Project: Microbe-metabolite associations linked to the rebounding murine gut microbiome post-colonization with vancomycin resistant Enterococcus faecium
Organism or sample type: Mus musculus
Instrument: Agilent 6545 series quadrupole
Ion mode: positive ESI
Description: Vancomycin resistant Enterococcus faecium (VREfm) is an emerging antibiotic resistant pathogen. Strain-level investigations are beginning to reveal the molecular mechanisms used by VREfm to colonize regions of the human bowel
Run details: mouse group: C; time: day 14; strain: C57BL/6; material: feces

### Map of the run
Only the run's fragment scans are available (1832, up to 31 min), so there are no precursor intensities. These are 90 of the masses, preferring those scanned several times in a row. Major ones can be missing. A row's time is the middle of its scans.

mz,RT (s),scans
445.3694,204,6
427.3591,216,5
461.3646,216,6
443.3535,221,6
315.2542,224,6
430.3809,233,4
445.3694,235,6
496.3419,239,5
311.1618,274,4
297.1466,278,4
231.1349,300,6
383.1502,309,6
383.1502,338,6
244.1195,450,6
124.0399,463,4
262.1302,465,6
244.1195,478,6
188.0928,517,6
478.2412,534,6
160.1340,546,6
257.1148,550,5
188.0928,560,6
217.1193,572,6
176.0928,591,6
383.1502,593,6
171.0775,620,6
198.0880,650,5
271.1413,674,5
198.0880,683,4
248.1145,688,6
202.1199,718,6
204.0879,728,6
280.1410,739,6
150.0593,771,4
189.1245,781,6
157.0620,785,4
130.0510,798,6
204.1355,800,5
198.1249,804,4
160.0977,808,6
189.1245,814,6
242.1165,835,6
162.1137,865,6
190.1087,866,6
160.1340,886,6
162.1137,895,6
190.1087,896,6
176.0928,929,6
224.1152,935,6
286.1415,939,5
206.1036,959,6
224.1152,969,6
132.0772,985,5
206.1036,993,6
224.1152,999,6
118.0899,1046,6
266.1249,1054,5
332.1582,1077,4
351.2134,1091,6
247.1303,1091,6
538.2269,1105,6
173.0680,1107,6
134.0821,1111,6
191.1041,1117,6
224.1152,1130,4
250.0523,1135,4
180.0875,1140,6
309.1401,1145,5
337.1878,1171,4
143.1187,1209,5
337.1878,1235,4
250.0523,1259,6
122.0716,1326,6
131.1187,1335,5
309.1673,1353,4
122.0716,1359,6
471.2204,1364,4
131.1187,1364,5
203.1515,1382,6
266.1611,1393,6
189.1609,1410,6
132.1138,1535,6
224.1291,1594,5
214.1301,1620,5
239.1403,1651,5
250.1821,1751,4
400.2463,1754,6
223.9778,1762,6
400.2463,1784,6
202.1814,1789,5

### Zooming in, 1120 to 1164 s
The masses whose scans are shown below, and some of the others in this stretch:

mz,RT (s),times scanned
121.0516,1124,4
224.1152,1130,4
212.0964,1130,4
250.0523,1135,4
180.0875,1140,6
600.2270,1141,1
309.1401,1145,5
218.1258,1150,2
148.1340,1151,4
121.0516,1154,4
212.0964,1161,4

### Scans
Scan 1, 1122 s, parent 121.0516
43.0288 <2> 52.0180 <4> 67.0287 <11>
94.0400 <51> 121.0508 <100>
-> Likely Purine, c1ncc2nc[nH]c2n1 (C5H4N4, [M+H]+). Confidence 0.86.
Ranked candidates for C5H4N4 [M+H]+:
  Purine, c1ncc2nc[nH]c2n1: 0.86
  other: 0.14
Fragment ions:
  121.0508 C5H5N4+ (precursor)
  94.0400 C4H4N3+ loss of HCN
  67.0287 C3H3N2+ loss of C2H2N2
  52.0180 C3H2N+ loss of C2H3N3

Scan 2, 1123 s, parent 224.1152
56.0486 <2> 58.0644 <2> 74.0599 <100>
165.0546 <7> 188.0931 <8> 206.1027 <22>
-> Losses from the precursor: H2O to 206.1027. Fragments with one fitting formula: 74.0599 C3H8NO+.

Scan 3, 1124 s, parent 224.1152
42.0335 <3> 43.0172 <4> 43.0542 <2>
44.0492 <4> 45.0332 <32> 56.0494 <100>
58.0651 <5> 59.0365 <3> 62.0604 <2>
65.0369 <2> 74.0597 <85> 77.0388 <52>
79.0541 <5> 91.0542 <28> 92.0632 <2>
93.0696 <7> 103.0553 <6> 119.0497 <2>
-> Fragments with one fitting formula: 93.0696 C7H9+, 91.0542 C7H7+, 77.0388 C6H5+, 74.0597 C3H8NO+, 56.0494 C3H6N+, 45.0332 C2H5O+. Commonly read as 91.0542 (benzyl or tropylium), though other structures fit. Tentative formulas, best first: C9H22NOS2+ 0.15.

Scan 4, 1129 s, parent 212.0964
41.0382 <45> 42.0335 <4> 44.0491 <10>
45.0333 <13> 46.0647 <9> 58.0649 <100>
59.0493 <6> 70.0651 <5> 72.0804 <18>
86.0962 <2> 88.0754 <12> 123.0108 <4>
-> Likely C[N+](C)(CCO)CCCS(=O)(=O)[O-] (C7H18NO4S, [M]+). Confidence 0.81. Class: Organic sulfonic acids and derivatives.
Ranked candidates for C7H17NO4S [M]+:
  C[N+](C)(CCO)CCCS(=O)(=O)[O-]: 0.81
  other: 0.19
Fragment ions:
  88.0754 C4H10NO+
  72.0804 C4H10N+
  70.0651 C4H8N+
  59.0493 C3H7O+
  58.0649 C3H8N+ dimethyliminium
  46.0647 C2H8N+
  45.0333 C2H5O+
  44.0491 C2H6N+
  42.0335 C2H4N+
  41.0382 C3H5+

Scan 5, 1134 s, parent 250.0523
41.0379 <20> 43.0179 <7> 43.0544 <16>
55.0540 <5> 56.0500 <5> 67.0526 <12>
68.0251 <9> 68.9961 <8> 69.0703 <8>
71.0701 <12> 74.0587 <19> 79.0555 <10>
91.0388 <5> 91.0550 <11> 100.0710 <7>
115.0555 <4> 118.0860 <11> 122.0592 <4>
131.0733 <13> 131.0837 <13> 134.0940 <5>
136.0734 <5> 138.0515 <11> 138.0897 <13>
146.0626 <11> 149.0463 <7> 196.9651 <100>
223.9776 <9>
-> Ion formula C7H17KNO4S+; adduct and structure open. Another ion of the same compound would help confirm this.

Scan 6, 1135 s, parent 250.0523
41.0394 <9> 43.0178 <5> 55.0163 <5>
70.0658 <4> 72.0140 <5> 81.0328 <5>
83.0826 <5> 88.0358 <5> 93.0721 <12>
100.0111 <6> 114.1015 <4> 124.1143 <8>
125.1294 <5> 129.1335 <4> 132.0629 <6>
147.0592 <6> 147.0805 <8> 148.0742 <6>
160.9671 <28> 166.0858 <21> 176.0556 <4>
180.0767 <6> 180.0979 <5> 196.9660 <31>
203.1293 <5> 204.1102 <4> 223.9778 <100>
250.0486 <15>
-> Likely inorganic or metal-containing ion. A better scan would help confirm this. Confidence 0.78.

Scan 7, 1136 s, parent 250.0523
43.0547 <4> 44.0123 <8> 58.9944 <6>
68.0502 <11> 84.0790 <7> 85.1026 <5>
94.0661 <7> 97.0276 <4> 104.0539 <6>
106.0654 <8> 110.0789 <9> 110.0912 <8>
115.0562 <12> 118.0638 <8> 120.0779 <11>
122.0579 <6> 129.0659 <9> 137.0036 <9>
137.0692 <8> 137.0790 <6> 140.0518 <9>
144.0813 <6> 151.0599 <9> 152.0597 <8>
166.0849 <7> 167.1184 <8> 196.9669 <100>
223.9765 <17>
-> Likely inorganic or metal-containing ion. A better scan would help confirm this. Confidence 0.78.

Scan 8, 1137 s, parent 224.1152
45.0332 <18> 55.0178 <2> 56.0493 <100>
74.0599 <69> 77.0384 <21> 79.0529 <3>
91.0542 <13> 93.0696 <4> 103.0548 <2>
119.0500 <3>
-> Fragments with one fitting formula: 91.0542 C7H7+, 77.0384 C6H5+, 74.0599 C3H8NO+, 56.0493 C3H6N+, 45.0332 C2H5O+. Tentative formulas, best first: C9H22NOS2+ 0.24.

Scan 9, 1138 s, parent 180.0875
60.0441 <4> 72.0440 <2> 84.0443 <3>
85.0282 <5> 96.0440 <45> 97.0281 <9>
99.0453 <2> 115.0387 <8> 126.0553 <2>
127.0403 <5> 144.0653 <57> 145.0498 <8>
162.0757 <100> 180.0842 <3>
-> [M+H]+ of C6H13NO5; probably Glucosamine, NC1C(O)OC(CO)C(O)C1O or a near isomer. Confidence 0.71. Class: Organooxygen compounds.
Ranked candidates for C6H13NO5 [M+H]+:
  Glucosamine, NC1C(O)OC(CO)C(O)C1O: 0.46
  3-amino-3-deoxy-glucopyranose, NC1C(O)C(O)OC(CO)C1O: 0.17
  2-amino-3,4,5,6-tetrahydroxyhexanal, NC(C=O)C(O)C(O)C(O)CO: 0.07
  1-amino-3,4,5,6-tetrahydroxyhexan-2-one, NCC(=O)C(O)C(O)C(O)CO: 0.06
  other: 0.24
Fragment ions:
  162.0757 C6H12NO4+ loss of H2O
  145.0498 C6H9O4+ loss of H2O + NH3
  144.0653 C6H10NO3+ loss of 2 H2O
  115.0387 C5H7O3+
  97.0281 C5H5O2+
  96.0440 C5H6NO+
  85.0282 C4H5O2+
  60.0441 C2H6NO+

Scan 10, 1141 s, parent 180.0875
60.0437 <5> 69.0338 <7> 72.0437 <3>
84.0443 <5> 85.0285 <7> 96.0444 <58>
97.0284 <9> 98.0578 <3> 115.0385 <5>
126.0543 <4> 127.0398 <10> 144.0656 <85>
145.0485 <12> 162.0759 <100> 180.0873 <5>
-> [M+H]+ of C6H13NO5; probably Glucosamine, NC1C(O)OC(CO)C(O)C1O or a near isomer. Confidence 0.71. Class: Organooxygen compounds.
Ranked candidates for C6H13NO5 [M+H]+:
  Glucosamine, NC1C(O)OC(CO)C(O)C1O: 0.46
  3-amino-3-deoxy-glucopyranose, NC1C(O)C(O)OC(CO)C1O: 0.17
  2-amino-3,4,5,6-tetrahydroxyhexanal, NC(C=O)C(O)C(O)C(O)CO: 0.07
  1-amino-3,4,5,6-tetrahydroxyhexan-2-one, NCC(=O)C(O)C(O)C(O)CO: 0.06
  other: 0.24
Fragment ions:
  180.0873 C6H14NO5+ (precursor)
  162.0759 C6H12NO4+ loss of H2O
  145.0485 C6H9O4+ loss of H2O + NH3
  144.0656 C6H10NO3+ loss of 2 H2O
  126.0543 C6H8NO2+ loss of 3 H2O
  115.0385 C5H7O3+
  97.0284 C5H5O2+
  96.0444 C5H6NO+
  85.0285 C4H5O2+
  84.0443 C4H6NO+
  69.0338 C4H5O+
  60.0437 C2H6NO+

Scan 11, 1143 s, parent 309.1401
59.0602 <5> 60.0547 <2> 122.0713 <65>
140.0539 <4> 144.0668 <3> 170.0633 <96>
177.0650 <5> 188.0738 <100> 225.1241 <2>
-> Likely Cc1ncc(C[n+]2c(CCO)sc(CCO)c2C)c(N)n1 (C14H21N4O2S, [M]+). Confidence 0.74. Class: Diazines.
Ranked candidates for C14H21N4O2S [M]+:
  Cc1ncc(C[n+]2c(CCO)sc(CCO)c2C)c(N)n1: 0.74
  other: 0.26
Fragment ions:
  188.0738 C8H14NO2S+
  177.0650 C9H9N2O2+
  170.0633 C8H12NOS+
  122.0713 C6H8N3+ from *Cc1cnc(C)nc1N
  59.0602 C2H7N2+

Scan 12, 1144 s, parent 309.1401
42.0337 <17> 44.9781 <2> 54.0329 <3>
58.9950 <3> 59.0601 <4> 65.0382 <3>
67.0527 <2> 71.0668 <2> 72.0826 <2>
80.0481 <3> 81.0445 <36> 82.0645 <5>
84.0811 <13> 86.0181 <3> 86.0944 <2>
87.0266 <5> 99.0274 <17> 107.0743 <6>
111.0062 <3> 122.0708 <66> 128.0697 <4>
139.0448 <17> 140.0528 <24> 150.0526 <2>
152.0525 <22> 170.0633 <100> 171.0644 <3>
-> Tentatively Cc1ncc(C[n+]2c(CCO)sc(CCO)c2C)c(N)n1 (C14H21N4O2S, [M]+). Confidence 0.58. Class: Diazines.
Ranked candidates for C14H21N4O2S [M]+:
  Cc1ncc(C[n+]2c(CCO)sc(CCO)c2C)c(N)n1: 0.58
  Cc1ncc(C[n+]2c(C(C)O)sc(CCO)c2C)c(N)n1: 0.03
  other: 0.39
Fragment ions:
  170.0633 C8H12NOS+
  152.0525 C8H10NS+
  140.0528 C7H10NS+
  139.0448 C7H9NS+•
  128.0697 C6H10NO2+
  122.0708 C6H8N3+
  87.0266 C4H7S+
  84.0811 C5H10N+
  82.0645 C5H8N+
  81.0445 C4H5N2+
  42.0337 C2H4N+

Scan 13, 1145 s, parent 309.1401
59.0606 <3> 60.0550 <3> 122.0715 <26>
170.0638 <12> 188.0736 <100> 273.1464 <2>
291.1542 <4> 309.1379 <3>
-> Likely Cc1ncc(C[n+]2c(CCO)sc(CCO)c2C)c(N)n1 (C14H21N4O2S, [M]+). Confidence 0.74. Class: Diazines.
Ranked candidates for C14H21N4O2S [M]+:
  Cc1ncc(C[n+]2c(CCO)sc(CCO)c2C)c(N)n1: 0.74
  other: 0.26
Fragment ions:
  309.1379 C14H21N4O2S+ (precursor)
  188.0736 C8H14NO2S+
  170.0638 C8H12NOS+
  122.0715 C6H8N3+ from *Cc1cnc(C)nc1N

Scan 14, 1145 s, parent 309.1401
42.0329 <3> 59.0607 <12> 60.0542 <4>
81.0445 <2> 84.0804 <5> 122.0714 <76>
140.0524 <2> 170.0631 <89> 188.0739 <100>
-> Likely Cc1ncc(C[n+]2c(CCO)sc(CCO)c2C)c(N)n1 (C14H21N4O2S, [M]+). Confidence 0.74. Class: Diazines.
Ranked candidates for C14H21N4O2S [M]+:
  Cc1ncc(C[n+]2c(CCO)sc(CCO)c2C)c(N)n1: 0.74
  other: 0.26
Fragment ions:
  188.0739 C8H14NO2S+
  170.0631 C8H12NOS+
  122.0714 C6H8N3+ from *Cc1cnc(C)nc1N
  84.0804 C5H10N+
  59.0607 C2H7N2+

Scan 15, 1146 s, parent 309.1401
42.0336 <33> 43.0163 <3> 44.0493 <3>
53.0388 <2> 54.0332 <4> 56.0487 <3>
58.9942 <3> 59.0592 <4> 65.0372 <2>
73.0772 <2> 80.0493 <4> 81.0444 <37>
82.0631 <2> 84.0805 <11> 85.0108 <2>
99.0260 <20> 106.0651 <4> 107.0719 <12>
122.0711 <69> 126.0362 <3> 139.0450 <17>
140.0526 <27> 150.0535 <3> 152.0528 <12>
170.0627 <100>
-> Tentatively Cc1ncc(C[n+]2c(CCO)sc(CCO)c2C)c(N)n1 (C14H21N4O2S, [M]+). Confidence 0.58. Class: Diazines.
Ranked candidates for C14H21N4O2S [M]+:
  Cc1ncc(C[n+]2c(CCO)sc(CCO)c2C)c(N)n1: 0.58
  Cc1ncc(C[n+]2c(C(C)O)sc(CCO)c2C)c(N)n1: 0.03
  other: 0.39
Fragment ions:
  170.0627 C8H12NOS+
  152.0528 C8H10NS+
  140.0526 C7H10NS+
  139.0450 C7H9NS+•
  122.0711 C6H8N3+
  107.0719 C7H9N+•
  99.0260 C5H7S+
  84.0805 C5H10N+
  81.0444 C4H5N2+
  80.0493 C5H6N+
  54.0332 C3H4N+
  42.0336 C2H4N+

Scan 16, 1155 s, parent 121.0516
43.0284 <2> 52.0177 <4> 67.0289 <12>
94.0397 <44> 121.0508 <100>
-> Likely Purine, c1ncc2nc[nH]c2n1 (C5H4N4, [M+H]+). Confidence 0.86.
Ranked candidates for C5H4N4 [M+H]+:
  Purine, c1ncc2nc[nH]c2n1: 0.86
  other: 0.14
Fragment ions:
  121.0508 C5H5N4+ (precursor)
  94.0397 C4H4N3+ loss of HCN
  67.0289 C3H3N2+ loss of C2H2N2
  52.0177 C3H2N+ loss of C2H3N3

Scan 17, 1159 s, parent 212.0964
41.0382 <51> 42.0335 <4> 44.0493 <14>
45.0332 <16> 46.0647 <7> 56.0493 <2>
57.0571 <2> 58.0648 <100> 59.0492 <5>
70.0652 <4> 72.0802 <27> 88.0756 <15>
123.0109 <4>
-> Likely C[N+](C)(CCO)CCCS(=O)(=O)[O-] (C7H18NO4S, [M]+). Confidence 0.81. Class: Organic sulfonic acids and derivatives.
Ranked candidates for C7H17NO4S [M]+:
  C[N+](C)(CCO)CCCS(=O)(=O)[O-]: 0.81
  other: 0.19
Fragment ions:
  123.0109 C3H7O3S+ loss of C4H11NO
  88.0756 C4H10NO+
  72.0802 C4H10N+
  59.0492 C3H7O+
  58.0648 C3H8N+ dimethyliminium
  46.0647 C2H8N+
  45.0332 C2H5O+
  44.0493 C2H6N+
  42.0335 C2H4N+
  41.0382 C3H5+

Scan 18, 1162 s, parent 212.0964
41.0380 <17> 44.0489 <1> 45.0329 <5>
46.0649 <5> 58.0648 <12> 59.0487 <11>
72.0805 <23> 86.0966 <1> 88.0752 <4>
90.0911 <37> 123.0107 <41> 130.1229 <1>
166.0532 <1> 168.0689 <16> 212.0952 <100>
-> Ion formula C7H18NO4S+; adduct and structure open. Confidence 1.00. Class: Organic sulfonic acids and derivatives.
Fragment ions:
  212.0952 C7H18NO4S+ (precursor)
  168.0689 C5H14NO3S+ loss of C2H4O
  123.0107 C3H7O3S+ loss of C4H11NO
  90.0911 C4H12NO+
  88.0752 C4H10NO+
  72.0805 C4H10N+
  59.0487 C3H7O+
  58.0648 C3H8N+
  46.0649 C2H8N+
  45.0329 C2H5O+
  41.0380 C3H5+

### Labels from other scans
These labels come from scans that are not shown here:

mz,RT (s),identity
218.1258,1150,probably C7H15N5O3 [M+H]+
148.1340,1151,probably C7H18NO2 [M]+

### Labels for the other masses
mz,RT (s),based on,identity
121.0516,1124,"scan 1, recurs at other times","likely Purine, C5H4N4 [M+H]+ (perhaps background, or a peak's tail)"
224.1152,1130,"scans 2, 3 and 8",unlabelled
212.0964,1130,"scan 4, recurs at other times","likely C[N+](C)(CCO)CCCS(=O)(=O)[O-], C7H18NO4S [M]+, usually a lab contaminant (perhaps background, or a peak's tail)"
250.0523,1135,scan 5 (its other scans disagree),probably C7H17KNO4S+
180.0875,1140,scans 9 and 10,"likely Glucosamine or an isomer, C6H13NO5 [M+H]+"
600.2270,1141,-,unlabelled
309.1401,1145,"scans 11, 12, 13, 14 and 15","likely Cc1ncc(C[n+]2c(CCO)sc(CCO)c2C)c(N)n1, C14H21N4O2S [M]+"
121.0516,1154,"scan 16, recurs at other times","likely Purine, C5H4N4 [M+H]+ (perhaps background, or a peak's tail)"
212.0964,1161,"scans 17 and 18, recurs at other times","likely C[N+](C)(CCO)CCCS(=O)(=O)[O-], C7H18NO4S [M]+, usually a lab contaminant (perhaps background, or a peak's tail)"